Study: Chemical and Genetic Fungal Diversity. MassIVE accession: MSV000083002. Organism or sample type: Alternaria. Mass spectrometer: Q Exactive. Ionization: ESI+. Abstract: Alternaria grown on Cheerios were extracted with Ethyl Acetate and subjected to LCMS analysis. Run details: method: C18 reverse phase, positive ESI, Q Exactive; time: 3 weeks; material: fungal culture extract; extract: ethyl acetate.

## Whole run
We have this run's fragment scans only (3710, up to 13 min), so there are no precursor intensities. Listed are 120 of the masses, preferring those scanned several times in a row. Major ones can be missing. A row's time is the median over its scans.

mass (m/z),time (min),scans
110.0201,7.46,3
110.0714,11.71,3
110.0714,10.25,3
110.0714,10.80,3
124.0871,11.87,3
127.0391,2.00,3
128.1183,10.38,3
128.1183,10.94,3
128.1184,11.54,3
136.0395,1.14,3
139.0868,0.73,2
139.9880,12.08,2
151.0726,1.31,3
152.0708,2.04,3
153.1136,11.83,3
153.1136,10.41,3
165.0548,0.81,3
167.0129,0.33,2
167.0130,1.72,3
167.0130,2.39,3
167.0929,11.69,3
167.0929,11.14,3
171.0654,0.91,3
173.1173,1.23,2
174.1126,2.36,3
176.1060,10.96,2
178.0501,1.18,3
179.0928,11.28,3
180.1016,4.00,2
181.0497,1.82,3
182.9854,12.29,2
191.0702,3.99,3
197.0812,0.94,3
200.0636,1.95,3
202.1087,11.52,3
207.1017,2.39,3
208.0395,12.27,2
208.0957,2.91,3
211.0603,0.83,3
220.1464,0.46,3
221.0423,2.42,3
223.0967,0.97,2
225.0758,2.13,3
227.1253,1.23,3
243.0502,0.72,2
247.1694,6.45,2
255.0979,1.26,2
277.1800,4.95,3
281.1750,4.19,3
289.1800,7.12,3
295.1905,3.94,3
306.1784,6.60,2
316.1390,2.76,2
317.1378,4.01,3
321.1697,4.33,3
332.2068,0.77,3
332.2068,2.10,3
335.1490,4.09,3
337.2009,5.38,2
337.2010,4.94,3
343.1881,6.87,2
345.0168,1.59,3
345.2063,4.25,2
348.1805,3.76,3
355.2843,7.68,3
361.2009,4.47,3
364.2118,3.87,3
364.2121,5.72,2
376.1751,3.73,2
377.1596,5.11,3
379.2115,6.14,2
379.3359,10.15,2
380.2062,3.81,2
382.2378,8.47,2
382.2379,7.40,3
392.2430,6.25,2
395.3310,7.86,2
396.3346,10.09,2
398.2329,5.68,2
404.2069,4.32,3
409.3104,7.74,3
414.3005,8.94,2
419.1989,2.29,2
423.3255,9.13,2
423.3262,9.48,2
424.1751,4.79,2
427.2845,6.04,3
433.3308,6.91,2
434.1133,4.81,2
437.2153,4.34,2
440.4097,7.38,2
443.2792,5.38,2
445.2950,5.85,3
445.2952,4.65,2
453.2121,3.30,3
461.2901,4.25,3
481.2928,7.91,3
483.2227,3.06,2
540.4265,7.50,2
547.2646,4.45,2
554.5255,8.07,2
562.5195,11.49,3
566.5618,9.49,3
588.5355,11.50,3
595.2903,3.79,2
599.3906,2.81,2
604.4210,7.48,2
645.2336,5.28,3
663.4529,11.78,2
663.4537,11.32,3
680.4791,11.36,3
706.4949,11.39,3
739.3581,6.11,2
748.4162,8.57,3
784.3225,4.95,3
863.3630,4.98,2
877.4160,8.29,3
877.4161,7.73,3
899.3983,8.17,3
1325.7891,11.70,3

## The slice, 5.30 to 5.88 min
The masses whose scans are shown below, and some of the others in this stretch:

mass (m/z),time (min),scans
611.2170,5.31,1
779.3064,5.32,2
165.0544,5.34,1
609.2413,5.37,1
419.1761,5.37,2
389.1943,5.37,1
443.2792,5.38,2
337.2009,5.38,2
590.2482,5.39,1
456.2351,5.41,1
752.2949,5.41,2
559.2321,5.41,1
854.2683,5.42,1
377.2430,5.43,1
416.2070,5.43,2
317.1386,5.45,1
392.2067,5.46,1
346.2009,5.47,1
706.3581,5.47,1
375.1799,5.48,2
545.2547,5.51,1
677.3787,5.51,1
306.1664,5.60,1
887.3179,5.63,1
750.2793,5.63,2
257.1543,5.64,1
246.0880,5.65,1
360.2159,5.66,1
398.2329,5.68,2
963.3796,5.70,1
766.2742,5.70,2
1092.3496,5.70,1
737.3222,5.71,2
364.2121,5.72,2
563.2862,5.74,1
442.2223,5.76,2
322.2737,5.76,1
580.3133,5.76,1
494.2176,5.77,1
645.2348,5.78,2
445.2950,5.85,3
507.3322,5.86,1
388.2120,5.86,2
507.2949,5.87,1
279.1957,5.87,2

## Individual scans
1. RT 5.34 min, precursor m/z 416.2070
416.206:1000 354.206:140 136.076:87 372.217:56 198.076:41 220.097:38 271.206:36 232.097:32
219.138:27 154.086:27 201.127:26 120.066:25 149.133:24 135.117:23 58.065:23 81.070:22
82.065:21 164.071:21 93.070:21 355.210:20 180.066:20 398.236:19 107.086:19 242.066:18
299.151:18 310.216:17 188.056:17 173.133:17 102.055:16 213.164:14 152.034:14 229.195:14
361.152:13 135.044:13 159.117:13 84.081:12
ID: Tentative composition C23H30NO6+.

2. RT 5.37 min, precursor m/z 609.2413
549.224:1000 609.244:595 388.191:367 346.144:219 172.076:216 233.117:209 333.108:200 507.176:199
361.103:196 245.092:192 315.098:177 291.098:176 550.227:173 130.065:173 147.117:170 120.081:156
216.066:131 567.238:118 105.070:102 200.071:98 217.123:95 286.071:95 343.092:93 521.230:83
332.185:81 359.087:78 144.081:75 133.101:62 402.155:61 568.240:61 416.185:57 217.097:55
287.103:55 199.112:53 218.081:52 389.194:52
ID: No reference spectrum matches. Formula: undetermined. Small ions: 147.117 C11H15+, 144.081 C10H10N+, 130.065 C9H8N+, 120.081 C8H10N+, 105.070 C8H9+.

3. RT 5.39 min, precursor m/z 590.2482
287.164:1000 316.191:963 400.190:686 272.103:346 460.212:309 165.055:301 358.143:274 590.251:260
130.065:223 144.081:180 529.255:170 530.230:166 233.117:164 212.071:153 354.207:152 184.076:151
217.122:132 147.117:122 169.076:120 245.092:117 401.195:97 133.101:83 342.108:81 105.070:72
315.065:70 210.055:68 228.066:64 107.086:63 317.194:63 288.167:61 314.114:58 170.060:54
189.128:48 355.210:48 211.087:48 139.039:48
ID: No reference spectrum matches. Formula: undetermined. Small ions: 147.117 C11H15+, 144.081 C10H10N+, 133.101 C10H13+, 130.065 C9H8N+, 105.070 C8H9+.

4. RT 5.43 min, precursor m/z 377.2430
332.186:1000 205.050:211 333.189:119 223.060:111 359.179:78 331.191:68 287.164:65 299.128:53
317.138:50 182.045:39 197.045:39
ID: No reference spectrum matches. Tentative formulas, best first: C21H33N2O4+ 0.13. Losses from the precursor: C2H7N to 332.186.

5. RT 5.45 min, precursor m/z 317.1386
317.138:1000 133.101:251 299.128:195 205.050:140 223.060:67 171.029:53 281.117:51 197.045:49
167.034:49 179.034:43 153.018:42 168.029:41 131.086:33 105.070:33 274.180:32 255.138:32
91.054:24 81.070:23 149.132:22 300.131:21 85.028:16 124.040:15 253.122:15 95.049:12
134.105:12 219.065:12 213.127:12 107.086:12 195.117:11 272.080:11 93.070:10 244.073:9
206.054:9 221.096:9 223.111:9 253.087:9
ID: Ion formula C18H21O5+; adduct and structure open.

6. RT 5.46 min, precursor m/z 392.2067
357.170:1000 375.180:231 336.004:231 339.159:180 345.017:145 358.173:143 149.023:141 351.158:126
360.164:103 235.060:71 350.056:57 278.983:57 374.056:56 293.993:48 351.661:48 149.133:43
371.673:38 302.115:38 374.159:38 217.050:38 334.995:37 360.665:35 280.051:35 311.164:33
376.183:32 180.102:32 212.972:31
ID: C21H30NO6+; most likely C21H26O6 as [M+NH4]+. No structure assigned.

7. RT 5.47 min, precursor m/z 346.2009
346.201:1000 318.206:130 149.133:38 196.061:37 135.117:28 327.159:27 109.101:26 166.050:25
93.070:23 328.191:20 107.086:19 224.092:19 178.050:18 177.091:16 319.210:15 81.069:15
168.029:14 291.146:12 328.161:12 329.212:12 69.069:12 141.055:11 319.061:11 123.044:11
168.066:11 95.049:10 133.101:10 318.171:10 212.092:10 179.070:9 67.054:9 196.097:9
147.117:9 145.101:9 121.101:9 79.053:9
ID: Ion formula C20H28NO4+; adduct and structure open.

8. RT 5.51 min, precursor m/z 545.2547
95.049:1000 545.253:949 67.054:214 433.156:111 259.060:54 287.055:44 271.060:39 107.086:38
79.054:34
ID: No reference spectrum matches. Formula: undetermined. Small ions: 95.049 C6H7O+, 67.054 C5H7+.

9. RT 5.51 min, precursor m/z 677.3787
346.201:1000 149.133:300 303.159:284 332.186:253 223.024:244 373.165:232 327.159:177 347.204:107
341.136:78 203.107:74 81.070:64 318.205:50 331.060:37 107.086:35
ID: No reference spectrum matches. Formula: undetermined. Small ions: 149.133 C11H17+, 81.070 C6H9+.

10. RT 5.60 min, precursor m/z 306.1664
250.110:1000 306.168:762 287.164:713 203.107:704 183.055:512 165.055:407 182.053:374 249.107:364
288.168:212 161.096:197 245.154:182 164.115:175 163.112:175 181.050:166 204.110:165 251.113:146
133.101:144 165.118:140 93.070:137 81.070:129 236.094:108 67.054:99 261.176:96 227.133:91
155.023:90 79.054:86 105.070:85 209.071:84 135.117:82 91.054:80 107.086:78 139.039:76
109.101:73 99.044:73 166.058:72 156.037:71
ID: Tentative composition C15H25NNaO4+. Another ion of the same compound would help confirm this.

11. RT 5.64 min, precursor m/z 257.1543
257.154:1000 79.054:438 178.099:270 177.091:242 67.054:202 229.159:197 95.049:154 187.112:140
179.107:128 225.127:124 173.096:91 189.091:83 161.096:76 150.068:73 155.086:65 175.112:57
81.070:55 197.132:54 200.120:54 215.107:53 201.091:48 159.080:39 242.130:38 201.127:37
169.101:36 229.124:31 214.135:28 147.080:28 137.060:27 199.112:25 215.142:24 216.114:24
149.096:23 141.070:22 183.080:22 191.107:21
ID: Ion formula C17H21O2+; adduct and structure open.

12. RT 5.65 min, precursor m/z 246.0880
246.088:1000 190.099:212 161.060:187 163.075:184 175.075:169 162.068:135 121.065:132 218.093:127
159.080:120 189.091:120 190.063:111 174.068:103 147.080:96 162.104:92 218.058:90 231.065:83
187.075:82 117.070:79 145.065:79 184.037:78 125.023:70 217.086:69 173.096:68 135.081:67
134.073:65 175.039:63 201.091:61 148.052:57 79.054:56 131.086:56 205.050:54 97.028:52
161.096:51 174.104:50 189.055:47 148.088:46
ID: Reads as calcium adduct ion (CaC8H18N2O4+).

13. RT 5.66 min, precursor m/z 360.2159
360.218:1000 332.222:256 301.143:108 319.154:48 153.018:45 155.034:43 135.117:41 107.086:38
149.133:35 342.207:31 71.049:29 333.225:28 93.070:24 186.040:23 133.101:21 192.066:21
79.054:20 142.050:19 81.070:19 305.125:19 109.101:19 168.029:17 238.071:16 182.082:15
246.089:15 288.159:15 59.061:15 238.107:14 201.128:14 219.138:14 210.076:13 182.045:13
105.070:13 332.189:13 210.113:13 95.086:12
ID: Tentative composition C21H30NO4+.

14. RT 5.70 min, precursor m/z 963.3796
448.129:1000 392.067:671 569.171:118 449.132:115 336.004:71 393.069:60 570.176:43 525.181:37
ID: Tentative composition C52H60NaO16+. Another ion of the same compound would help confirm this.

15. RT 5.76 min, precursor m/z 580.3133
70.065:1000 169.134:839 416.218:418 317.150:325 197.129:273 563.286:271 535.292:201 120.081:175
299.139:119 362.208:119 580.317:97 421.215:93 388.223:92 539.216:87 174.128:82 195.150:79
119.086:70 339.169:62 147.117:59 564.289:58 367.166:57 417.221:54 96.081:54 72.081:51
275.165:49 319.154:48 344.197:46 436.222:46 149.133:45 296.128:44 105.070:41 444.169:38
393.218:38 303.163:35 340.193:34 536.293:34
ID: C31H42N5O6+; most likely C31H38N4O6 as [M+NH4]+. No structure assigned. Class: Peptidomimetics.
Ranked candidates for C31H38N4O6 [M+NH4]+:
- 0.16 CC1NC(=O)C(Cc2ccccc2)OC(=O)C(Cc2ccccc2)NC(=O)C(C(C)C)NC(=O)C2CCCN2C1=O (in silico)
- 0.84 something else

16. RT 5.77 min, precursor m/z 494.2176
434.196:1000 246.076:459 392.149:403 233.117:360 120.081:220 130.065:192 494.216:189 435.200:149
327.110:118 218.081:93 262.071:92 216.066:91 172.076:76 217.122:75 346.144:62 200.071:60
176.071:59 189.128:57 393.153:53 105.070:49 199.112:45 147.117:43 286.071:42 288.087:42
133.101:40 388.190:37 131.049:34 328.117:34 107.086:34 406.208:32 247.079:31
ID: Ion formula C28H32NO7+; adduct and structure open.

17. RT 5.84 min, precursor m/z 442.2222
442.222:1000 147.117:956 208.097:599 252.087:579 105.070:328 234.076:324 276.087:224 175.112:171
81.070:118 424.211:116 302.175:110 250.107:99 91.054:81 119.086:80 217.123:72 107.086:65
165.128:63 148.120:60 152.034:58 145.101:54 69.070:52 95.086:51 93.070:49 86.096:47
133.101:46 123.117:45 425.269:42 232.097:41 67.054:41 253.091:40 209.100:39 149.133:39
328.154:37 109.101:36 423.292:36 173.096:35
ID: Ion formula C25H32NO6+; adduct and structure open.

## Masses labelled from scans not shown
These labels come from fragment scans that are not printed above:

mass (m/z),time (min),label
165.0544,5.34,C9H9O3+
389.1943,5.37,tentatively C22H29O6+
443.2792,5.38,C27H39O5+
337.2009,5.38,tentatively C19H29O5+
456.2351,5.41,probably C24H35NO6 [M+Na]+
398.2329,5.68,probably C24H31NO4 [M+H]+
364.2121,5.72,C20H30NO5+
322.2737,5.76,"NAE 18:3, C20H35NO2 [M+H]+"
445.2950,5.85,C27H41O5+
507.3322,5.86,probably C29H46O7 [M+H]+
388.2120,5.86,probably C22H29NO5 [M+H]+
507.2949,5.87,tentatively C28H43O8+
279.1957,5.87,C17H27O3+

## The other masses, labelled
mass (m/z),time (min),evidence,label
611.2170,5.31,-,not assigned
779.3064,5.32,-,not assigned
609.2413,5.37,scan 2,not assigned
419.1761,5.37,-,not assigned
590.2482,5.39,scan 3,not assigned
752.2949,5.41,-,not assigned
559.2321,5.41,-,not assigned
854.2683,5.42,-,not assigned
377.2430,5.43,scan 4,not assigned
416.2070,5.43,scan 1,tentatively C23H30NO6+
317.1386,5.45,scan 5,C18H21O5+
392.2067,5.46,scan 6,probably C21H26O6 [M+NH4]+
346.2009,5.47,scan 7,C20H28NO4+
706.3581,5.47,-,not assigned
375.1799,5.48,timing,probably [M+H]+ of the molecule that gives 392.2067 (C21H26O6)
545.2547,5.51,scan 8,not assigned
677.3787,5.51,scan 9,not assigned
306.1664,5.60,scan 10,tentatively C15H25NNaO4+
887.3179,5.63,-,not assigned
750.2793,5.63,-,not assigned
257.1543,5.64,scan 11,C17H21O2+
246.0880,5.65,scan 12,probably a calcium adduct ion
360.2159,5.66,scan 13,tentatively C21H30NO4+
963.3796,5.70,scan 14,tentatively C52H60NaO16+
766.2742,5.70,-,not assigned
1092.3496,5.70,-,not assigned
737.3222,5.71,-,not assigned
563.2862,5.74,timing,probably [M+H]+ of the molecule that gives 580.3133 (C31H38N4O6)
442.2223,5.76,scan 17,C25H32NO6+
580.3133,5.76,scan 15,probably C31H38N4O6 [M+NH4]+
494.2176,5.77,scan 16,C28H32NO7+
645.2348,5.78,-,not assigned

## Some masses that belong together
- At 5.46 min, 2 masses probably come from one molecule, C21H26O6: 392.2067 [M+NH4]+ and 375.1799 [M+H]+.
- At 5.76 min, 2 masses probably come from one molecule, C31H38N4O6: 580.3133 [M+NH4]+ and 563.2862 [M+H]+.